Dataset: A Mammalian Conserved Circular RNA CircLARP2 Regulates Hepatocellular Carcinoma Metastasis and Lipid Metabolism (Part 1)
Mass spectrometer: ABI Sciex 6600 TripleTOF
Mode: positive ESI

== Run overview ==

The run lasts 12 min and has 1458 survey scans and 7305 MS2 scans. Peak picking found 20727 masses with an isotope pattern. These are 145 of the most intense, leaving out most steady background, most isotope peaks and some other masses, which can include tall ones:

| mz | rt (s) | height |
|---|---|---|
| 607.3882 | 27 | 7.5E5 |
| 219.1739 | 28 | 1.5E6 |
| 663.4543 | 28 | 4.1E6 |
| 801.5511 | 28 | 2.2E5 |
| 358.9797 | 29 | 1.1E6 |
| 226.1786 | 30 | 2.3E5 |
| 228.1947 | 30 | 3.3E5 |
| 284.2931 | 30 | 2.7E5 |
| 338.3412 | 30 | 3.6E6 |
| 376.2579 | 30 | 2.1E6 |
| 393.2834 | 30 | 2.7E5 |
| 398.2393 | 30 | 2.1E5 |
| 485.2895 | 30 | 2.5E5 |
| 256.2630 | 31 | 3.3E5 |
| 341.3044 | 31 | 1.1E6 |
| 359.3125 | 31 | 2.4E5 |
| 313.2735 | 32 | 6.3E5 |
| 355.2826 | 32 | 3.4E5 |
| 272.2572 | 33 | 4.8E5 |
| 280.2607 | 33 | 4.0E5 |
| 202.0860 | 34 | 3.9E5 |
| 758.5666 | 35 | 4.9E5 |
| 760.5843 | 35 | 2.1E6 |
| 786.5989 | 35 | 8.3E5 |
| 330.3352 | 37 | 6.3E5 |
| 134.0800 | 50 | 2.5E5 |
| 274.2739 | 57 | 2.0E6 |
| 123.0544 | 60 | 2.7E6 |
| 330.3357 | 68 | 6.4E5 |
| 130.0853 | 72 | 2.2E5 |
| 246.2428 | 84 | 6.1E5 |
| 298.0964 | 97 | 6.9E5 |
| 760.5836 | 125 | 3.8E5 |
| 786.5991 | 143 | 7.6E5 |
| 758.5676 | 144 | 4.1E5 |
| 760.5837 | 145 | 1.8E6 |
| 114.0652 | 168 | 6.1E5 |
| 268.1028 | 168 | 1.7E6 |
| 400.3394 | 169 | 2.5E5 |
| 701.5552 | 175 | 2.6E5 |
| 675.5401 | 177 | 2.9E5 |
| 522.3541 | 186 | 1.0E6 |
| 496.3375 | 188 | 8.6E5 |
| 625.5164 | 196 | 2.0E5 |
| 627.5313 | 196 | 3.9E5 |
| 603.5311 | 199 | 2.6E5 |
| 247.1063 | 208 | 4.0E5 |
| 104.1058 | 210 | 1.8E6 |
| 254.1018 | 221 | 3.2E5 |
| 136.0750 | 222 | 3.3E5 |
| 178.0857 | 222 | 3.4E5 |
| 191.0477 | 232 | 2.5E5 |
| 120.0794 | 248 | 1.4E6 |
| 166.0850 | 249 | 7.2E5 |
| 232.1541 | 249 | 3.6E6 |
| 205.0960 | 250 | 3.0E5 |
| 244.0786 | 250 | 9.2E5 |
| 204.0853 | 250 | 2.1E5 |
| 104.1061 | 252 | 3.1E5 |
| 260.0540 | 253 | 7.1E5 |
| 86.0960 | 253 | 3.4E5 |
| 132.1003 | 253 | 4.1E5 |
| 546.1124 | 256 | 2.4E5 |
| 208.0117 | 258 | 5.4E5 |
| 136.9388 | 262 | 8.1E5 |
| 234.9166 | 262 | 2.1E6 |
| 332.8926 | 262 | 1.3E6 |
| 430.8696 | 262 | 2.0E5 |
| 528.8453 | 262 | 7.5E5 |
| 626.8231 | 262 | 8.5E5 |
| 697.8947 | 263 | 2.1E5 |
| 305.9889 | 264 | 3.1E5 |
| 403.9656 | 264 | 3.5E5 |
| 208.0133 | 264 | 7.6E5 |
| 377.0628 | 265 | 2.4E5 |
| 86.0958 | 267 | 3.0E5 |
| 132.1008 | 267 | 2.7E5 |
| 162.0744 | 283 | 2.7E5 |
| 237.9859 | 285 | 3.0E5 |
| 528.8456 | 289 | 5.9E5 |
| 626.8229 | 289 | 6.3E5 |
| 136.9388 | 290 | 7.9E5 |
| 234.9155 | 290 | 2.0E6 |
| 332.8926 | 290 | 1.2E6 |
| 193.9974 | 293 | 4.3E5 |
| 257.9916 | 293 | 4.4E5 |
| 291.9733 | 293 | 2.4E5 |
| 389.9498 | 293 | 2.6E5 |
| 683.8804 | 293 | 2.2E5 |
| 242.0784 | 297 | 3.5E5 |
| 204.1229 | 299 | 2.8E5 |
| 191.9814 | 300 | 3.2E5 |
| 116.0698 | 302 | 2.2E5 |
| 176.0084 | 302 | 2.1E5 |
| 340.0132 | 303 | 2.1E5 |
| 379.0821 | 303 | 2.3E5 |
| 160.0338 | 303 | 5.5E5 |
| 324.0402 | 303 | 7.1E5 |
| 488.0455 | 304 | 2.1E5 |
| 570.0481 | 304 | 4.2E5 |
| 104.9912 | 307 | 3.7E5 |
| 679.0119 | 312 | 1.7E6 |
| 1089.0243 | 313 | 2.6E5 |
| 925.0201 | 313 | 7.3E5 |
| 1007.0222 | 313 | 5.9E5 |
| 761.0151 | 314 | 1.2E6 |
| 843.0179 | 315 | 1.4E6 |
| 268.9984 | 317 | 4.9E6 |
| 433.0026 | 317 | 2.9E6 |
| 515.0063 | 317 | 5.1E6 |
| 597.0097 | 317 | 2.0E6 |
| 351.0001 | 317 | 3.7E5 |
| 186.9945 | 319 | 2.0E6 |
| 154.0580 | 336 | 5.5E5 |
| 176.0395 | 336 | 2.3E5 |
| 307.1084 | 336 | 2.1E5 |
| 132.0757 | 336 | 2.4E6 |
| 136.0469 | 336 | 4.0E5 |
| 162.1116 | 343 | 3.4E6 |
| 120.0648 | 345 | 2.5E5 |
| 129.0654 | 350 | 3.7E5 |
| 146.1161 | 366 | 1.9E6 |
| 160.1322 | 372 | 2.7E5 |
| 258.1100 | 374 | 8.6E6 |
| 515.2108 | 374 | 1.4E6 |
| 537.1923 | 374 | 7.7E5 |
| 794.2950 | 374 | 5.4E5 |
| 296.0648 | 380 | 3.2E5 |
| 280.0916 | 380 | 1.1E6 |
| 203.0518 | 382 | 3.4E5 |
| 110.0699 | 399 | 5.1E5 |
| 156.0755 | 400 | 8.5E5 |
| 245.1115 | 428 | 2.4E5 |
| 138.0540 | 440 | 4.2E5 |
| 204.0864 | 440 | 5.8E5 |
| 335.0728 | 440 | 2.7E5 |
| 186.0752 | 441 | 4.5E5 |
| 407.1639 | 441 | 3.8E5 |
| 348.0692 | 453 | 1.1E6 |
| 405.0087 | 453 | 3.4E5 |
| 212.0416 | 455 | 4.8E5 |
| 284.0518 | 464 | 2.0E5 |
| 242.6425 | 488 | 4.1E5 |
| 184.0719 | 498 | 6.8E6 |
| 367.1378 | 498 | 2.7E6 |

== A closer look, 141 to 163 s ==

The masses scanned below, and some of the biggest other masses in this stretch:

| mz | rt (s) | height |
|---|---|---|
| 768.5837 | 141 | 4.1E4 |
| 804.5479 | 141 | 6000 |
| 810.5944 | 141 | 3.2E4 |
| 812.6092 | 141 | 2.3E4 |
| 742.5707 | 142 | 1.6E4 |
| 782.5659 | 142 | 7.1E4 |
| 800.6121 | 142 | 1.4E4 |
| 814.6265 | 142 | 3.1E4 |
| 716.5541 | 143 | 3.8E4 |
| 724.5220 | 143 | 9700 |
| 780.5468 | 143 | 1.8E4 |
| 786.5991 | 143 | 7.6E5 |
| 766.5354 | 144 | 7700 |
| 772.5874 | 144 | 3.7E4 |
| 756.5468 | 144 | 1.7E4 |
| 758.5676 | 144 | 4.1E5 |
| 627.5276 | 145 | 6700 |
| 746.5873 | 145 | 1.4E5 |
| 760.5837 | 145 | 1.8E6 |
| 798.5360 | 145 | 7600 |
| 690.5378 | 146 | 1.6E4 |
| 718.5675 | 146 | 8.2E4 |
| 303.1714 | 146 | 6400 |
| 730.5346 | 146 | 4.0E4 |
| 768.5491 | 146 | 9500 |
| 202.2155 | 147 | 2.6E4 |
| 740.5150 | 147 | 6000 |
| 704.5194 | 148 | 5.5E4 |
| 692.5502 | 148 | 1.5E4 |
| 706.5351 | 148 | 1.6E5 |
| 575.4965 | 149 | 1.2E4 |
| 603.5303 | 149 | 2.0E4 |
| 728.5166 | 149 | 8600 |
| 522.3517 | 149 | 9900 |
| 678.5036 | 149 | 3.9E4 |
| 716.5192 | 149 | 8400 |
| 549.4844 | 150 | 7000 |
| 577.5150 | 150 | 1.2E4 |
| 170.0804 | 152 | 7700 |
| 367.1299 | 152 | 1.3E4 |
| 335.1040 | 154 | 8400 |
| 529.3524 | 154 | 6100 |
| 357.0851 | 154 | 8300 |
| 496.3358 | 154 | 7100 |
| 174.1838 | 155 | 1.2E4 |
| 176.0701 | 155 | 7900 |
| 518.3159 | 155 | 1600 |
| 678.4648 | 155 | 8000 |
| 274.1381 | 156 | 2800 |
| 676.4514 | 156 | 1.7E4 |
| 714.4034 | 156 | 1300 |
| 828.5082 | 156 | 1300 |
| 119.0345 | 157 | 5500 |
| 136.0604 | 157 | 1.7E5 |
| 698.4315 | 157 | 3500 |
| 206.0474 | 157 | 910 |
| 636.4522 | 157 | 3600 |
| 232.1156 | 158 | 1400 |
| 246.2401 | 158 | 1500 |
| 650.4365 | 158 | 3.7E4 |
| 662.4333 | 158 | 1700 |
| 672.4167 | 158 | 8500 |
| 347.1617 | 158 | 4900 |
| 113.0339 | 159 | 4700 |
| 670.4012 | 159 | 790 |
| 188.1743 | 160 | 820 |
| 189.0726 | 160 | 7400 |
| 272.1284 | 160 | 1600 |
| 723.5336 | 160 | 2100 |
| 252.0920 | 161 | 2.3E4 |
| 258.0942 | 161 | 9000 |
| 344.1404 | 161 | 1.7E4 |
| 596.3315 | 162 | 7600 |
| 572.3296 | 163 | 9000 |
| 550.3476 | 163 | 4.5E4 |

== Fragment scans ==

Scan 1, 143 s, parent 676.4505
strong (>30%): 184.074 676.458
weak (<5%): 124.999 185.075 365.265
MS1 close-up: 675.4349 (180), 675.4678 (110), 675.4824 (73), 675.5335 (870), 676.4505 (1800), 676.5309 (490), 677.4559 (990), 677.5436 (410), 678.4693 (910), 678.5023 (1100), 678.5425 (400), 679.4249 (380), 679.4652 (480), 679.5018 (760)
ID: Ion C35H67NO9P+, likely [M+H]+ of C35H66NO9P; structure open. (p = 0.83). Likely class: Glycerophospholipids.
Annotated peaks: 124.999 = C2H6O4P+; 365.265 = C22H37O4+; 676.458 = C35H67NO9P+ (precursor)

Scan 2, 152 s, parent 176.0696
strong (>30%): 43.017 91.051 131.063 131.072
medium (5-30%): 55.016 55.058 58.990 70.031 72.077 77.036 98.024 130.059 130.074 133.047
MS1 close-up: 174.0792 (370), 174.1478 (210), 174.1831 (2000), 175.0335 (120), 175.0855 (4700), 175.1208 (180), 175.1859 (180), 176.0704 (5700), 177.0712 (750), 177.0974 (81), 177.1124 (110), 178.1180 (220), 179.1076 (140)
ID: The ion is C10H10NO2+. May be an in-source fragment. Much of the strong signal is not assigned to this ion.

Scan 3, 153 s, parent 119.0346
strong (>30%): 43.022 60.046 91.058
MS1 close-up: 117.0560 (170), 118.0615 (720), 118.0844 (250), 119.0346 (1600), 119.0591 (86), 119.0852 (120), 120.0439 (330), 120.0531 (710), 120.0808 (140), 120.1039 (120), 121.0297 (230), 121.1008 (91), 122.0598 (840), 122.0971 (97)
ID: The ion is C5H3N4+. This scan alone may not settle the call. Much of the strong signal is not assigned to this ion.

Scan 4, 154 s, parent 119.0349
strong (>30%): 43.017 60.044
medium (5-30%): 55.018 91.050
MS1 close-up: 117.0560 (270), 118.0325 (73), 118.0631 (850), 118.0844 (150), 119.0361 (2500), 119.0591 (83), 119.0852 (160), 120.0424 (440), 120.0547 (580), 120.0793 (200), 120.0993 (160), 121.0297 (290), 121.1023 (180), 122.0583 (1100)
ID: The ion is C5H3N4+. This scan alone may not settle the call. Much of the strong signal is not assigned to this ion.

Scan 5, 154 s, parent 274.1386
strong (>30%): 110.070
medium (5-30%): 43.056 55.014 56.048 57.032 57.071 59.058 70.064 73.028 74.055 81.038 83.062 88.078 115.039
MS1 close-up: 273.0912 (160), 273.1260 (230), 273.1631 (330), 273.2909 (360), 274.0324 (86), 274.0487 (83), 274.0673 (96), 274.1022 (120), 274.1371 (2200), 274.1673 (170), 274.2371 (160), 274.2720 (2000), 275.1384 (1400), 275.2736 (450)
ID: Tentative formulas, best first: C11H20N3O5+, score 0.30. Low-mass fragments fit 115.039 C5H7O3+, 73.028 C3H5O2+, 70.064 C4H8N+, 57.071 C4H9+, 56.048 C3H6N+, 43.056 C3H7+. The spectrum may be mixed.

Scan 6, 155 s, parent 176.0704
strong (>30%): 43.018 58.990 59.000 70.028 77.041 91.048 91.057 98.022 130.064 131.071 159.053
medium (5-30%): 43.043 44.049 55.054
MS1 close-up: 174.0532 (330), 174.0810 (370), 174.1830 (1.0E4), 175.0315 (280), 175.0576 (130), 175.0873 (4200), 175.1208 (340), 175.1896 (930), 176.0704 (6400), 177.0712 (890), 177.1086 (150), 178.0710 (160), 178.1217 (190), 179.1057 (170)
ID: Ion formula probably C10H10NO2+. Much of the strong signal is not assigned to this ion.

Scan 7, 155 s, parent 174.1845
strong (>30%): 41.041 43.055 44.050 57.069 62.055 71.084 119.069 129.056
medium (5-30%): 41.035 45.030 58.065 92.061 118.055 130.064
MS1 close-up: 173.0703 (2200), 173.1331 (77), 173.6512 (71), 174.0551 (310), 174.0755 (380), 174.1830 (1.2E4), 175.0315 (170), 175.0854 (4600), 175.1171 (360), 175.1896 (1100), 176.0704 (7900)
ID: Ion formula probably C10H24NO+. Much of the strong signal is not assigned to this ion.

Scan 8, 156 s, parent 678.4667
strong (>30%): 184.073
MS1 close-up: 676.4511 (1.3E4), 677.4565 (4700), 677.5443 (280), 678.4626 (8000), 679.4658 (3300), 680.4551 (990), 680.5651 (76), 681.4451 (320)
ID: Likely the lipid PC 27:1;O (C35H68NO9P, [M+H]+). (p = 0.71).
Annotated peaks: 184.073 = C5H15NO4P+

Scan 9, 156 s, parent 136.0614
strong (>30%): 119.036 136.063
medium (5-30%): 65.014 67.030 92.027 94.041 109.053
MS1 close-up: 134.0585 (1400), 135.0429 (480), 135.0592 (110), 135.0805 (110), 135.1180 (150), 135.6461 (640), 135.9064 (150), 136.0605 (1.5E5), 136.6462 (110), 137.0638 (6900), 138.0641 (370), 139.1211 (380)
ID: The ion is C5H6N5+. (p = 1.00). Likely class: Imidazopyrimidines. May be an in-source fragment.
Annotated peaks: 65.014 = C3HN2+ (C2H5N3 lost); 67.030 = C3H3N2+ (C2H3N3 lost); 119.036 = C5H3N4+ (NH3 lost); 136.063 = C5H6N5+ (precursor)

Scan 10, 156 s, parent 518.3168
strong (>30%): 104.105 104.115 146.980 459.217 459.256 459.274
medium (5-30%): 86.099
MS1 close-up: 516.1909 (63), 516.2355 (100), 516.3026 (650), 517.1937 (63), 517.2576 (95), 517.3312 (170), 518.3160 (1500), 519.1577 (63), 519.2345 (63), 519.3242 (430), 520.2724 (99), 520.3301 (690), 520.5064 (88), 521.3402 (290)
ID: Ion formula probably C24H50NNaO7P+. This scan alone may not settle the call. Much of the strong signal is not assigned to this ion.

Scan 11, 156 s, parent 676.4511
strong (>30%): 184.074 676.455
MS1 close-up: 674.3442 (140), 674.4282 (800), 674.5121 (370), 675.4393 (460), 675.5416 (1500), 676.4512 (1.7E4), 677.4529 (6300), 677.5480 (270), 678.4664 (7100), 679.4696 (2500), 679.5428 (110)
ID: Ion formula probably C35H67NO9P+. (p = 0.51)

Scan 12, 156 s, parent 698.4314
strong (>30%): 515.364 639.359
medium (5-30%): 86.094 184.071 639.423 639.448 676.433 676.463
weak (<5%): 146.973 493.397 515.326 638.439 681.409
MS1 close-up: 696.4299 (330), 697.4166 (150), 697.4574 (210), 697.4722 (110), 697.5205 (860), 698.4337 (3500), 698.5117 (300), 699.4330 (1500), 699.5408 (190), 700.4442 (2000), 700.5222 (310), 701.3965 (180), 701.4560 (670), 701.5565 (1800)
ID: This mass peaks at the same time as that of scan 1, and the two masses fit one molecule, C35H66NO9P, as [M+H]+ there and [M+Na]+ here. So this ion is probably C35H66NNaO9P+.
Annotated peaks: 639.359 = C32H57NaO9P+ (C3H9N lost); 681.409 = C35H63NaO9P+ (NH3 lost)

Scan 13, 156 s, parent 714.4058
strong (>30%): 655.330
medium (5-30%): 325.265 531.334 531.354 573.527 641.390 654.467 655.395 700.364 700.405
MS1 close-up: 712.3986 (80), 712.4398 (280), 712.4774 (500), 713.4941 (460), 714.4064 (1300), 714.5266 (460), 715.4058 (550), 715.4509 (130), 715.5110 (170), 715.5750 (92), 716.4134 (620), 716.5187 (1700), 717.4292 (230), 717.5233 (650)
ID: This mass peaks at the same time as that of scan 1, and the two masses fit one molecule, C35H66NO9P, as [M+H]+ there and [M+K]+ here. The ion is then C35H66KNO9P+.

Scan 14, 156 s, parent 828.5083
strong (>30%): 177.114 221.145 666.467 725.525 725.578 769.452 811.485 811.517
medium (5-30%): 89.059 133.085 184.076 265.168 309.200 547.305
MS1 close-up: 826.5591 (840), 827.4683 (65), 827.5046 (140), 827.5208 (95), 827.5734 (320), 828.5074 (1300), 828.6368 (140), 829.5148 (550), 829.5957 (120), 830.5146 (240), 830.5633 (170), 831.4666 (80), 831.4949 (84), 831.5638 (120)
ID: Mass differences fit NH3 to 811.485. Low-mass fragments fit 89.059 C4H9O2+.

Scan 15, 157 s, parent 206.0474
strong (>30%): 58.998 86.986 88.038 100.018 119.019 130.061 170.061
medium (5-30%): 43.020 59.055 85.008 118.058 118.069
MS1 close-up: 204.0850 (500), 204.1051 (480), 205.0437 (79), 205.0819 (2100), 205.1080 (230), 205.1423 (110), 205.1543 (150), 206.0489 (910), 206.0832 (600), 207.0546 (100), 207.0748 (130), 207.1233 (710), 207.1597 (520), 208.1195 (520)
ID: Ion formula probably C7H12NO4S+. The call may need more than this one scan. Much of the strong signal is not assigned to this ion.

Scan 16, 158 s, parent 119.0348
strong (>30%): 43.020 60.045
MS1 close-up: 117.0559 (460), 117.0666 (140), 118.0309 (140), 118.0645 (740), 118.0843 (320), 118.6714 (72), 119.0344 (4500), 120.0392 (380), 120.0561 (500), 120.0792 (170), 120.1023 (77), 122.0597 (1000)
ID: Elutes with scan 9, which has this ion among its fragments, so it may be a piece broken off in the ion source. Going by this scan only: The ion is C5H3N4+. This scan alone may not settle the call. Much of the strong signal is not assigned to this ion.

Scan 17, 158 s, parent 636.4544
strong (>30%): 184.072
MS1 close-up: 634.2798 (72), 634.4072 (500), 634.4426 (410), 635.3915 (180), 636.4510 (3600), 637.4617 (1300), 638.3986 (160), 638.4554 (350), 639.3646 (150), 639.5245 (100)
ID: Likely the lipid PC 25:0 (C33H66NO8P, [M+H]+). (p = 0.81).
Annotated peaks: 184.072 = C5H15NO4P+

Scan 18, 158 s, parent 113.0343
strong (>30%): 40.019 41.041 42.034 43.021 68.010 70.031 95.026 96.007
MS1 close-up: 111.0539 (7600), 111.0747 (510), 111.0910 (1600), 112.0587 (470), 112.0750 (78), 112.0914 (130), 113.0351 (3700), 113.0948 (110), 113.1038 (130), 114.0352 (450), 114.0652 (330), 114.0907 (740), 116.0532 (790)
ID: The ion is C4H5N2O2+. This scan alone may not settle the call.

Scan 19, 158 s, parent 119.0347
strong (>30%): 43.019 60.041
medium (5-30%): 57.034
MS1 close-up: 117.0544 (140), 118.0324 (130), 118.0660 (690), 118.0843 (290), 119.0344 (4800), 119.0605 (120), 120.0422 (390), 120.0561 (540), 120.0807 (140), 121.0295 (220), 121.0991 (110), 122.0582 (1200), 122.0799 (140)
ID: Comes out with scan 9, whose fragments include this mass, so it may be a piece broken off in the ion source. From this scan alone: The ion is C5H3N4+. This scan alone may not settle the call. Much of the strong signal is not assigned to this ion.

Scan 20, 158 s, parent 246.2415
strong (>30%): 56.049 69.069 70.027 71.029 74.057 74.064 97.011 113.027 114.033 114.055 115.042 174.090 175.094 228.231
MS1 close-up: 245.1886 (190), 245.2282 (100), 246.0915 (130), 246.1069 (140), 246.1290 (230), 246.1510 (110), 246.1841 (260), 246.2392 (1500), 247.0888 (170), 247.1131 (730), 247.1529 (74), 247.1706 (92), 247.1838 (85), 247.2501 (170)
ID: Ion formula probably C14H32NO2+. The call may need more than this one scan.

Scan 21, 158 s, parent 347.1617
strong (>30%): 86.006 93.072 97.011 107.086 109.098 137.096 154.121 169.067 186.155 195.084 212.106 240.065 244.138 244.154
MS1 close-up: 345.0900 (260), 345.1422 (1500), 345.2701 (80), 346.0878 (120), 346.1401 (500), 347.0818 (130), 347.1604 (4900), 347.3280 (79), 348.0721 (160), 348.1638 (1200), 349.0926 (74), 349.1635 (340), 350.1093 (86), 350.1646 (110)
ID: Low-mass fragments fit 107.086 C8H11+.

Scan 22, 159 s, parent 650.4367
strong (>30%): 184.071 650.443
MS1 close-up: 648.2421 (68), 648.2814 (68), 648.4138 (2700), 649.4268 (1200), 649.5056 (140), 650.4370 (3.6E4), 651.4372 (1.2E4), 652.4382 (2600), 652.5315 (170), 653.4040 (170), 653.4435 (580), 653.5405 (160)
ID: The ion is C33H65NO9P+. This scan alone may not settle the call.

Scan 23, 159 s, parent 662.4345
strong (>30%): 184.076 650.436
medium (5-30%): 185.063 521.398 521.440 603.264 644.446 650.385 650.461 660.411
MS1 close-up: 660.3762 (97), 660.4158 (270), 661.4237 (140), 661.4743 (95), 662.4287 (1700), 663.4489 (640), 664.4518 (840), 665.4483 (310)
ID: Likely the lipid PS O-28:2 (C34H64NO9P, [M+H]+). This scan alone may not settle the call. (p = 0.74).
Annotated peaks: 184.076 = C12H10NO+; 521.398 = C28H58O6P+ (C6H7NO3 lost)

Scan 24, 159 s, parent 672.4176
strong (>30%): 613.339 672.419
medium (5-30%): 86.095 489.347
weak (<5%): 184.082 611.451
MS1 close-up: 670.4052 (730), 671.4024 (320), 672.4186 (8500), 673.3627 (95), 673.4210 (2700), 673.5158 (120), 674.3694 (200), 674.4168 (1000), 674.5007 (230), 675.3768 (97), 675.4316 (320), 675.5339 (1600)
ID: Ion formula probably C33H64NNaO9P+.

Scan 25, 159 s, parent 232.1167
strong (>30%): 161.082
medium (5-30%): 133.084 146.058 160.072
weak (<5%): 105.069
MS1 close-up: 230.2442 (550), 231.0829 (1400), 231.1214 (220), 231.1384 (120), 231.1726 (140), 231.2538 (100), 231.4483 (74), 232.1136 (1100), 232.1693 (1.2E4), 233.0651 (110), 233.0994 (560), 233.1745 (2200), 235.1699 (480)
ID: Tentatively bis-tris, OCCN(CCO)C(CO)(CO)CO (C8H19NO5, [M+Na]+). (p = 0.67). Likely class: Organonitrogen compounds. Another ion of the same compound would help confirm this.
Annotated peaks: 105.069 = C8H9+; 133.084 = C6H13O3+ (C2H6NNaO2 lost); 161.082 = C7H13O4+

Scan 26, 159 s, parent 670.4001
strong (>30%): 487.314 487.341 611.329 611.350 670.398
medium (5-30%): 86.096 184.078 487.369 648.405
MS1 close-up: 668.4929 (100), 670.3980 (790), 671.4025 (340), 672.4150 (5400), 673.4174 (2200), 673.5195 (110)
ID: Mass differences fit C3H9N to 611.329. Low-mass fragments fit 86.096 C5H12N+.

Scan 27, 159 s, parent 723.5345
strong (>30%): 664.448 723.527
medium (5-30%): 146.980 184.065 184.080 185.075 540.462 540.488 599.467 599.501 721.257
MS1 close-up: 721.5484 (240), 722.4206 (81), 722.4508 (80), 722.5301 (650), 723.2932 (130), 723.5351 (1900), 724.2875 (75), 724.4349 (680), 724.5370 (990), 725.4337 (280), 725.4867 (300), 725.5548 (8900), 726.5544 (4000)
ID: Tentatively the lipid PS O-32:0 (C38H76NO9P, [M+H]+). The selected precursor is its M+1 isotope peak. (p = 0.70)

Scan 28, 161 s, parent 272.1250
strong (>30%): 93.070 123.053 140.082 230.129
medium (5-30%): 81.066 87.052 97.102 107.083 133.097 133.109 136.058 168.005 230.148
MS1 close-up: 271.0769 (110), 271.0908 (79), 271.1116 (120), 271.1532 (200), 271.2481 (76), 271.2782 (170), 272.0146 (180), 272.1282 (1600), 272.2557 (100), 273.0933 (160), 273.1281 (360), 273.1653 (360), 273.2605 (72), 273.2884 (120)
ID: Mass differences fit C5H8O4 to 140.082. Low-mass fragments fit 97.102 C7H13+, 93.070 C7H9+.

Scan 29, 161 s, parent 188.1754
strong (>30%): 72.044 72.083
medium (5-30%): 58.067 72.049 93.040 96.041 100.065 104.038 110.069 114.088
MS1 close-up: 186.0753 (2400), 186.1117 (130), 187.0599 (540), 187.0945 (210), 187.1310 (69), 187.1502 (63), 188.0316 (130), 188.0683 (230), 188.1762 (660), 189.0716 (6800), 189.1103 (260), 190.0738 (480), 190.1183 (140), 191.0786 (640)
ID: Ion formula probably C9H22N3O+. This scan alone may not settle the call. Much of the strong signal is not assigned to this ion.

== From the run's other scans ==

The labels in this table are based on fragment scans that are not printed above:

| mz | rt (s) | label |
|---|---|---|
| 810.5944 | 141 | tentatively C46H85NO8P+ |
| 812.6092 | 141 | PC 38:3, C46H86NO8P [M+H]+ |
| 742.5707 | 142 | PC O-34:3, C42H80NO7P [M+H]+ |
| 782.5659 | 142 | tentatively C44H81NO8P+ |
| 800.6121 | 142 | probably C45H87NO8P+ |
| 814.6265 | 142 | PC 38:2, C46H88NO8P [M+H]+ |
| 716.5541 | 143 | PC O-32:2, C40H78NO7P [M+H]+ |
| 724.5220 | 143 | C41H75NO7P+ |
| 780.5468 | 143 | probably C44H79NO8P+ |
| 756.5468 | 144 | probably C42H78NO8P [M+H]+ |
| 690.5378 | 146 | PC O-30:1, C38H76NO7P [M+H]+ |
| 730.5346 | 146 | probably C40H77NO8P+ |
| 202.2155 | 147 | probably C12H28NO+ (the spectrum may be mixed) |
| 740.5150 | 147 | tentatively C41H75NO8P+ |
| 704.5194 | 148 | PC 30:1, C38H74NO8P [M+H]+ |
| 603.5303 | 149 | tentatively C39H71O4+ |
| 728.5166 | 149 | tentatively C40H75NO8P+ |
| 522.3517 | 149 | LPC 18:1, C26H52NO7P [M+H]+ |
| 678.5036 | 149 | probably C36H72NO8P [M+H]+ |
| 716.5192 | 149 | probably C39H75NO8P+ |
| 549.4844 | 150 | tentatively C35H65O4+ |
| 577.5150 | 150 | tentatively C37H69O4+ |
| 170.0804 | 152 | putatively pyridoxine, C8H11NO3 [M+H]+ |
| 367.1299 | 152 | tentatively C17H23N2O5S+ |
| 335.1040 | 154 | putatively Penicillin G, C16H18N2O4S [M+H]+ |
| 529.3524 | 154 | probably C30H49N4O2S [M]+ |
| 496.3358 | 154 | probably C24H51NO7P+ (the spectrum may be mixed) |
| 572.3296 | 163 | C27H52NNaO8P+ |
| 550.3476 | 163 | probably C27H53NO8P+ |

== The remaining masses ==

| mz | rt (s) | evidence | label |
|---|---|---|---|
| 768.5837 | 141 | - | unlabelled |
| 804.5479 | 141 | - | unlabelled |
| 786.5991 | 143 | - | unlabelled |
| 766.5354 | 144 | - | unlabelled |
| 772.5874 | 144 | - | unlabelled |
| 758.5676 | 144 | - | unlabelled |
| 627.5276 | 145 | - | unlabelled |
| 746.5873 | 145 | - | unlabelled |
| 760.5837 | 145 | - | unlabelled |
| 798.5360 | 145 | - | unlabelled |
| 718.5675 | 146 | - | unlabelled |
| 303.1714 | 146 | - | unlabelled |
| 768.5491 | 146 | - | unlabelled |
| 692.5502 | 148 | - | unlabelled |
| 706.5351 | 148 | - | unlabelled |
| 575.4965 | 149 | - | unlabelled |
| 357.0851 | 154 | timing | probably [M+Na]+ of the molecule that gives 335.1040 (putatively Penicillin G) |
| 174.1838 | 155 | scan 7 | tentatively C10H24NO+ (the spectrum may be mixed) |
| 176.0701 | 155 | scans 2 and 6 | probably C10H10NO2+ (the spectrum may be mixed) |
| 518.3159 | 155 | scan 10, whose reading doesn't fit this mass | unlabelled |
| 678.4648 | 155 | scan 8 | likely PC 27:1;O, C35H68NO9P [M+H]+ |
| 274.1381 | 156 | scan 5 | unlabelled |
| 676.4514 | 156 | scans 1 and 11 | probably C35H66NO9P [M+H]+ |
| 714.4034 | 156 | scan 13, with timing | probably [M+K]+ of the molecule that gives 676.4514 (C35H66NO9P) |
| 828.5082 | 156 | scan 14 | unlabelled |
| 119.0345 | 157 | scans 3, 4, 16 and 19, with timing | C5H3N4+, probably an in-source fragment of the molecule that gives 136.0604 (C5H6N5+) |
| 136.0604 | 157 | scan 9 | C5H6N5+ |
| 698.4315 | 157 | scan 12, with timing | probably [M+Na]+ of the molecule that gives 676.4514 (C35H66NO9P) |
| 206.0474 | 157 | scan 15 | tentatively C7H12NO4S+ (the spectrum may be mixed) |
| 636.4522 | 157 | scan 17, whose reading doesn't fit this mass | unlabelled |
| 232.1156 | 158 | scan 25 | tentatively bis-tris, C8H19NO5 [M+Na]+, usually a lab contaminant |
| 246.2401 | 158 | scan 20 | tentatively C14H32NO2+ |
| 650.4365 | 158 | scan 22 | probably C33H65NO9P+ |
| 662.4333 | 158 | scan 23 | likely PS O-28:2, C34H64NO9P [M+H]+ |
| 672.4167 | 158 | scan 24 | tentatively C33H64NNaO9P+ |
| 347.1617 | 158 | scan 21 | unlabelled |
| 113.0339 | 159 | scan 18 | probably C4H5N2O2+ |
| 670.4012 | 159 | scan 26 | unlabelled |
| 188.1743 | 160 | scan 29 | tentatively C9H22N3O+ (the spectrum may be mixed) |
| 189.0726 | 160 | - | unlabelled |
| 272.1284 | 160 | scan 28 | unlabelled |
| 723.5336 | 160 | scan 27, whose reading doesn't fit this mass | unlabelled |
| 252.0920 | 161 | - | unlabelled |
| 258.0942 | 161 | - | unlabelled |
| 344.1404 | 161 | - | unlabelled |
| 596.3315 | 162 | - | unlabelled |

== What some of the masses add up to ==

- At 154 s, 2 masses probably come from one molecule, putatively Penicillin G (C16H18N2O4S): 335.1040 [M+H]+ and 357.0851 [M+Na]+.
- At 156 s, 3 masses probably come from one molecule, C35H66NO9P: 676.4514 [M+H]+, 698.4315 [M+Na]+ and 714.4034 [M+K]+.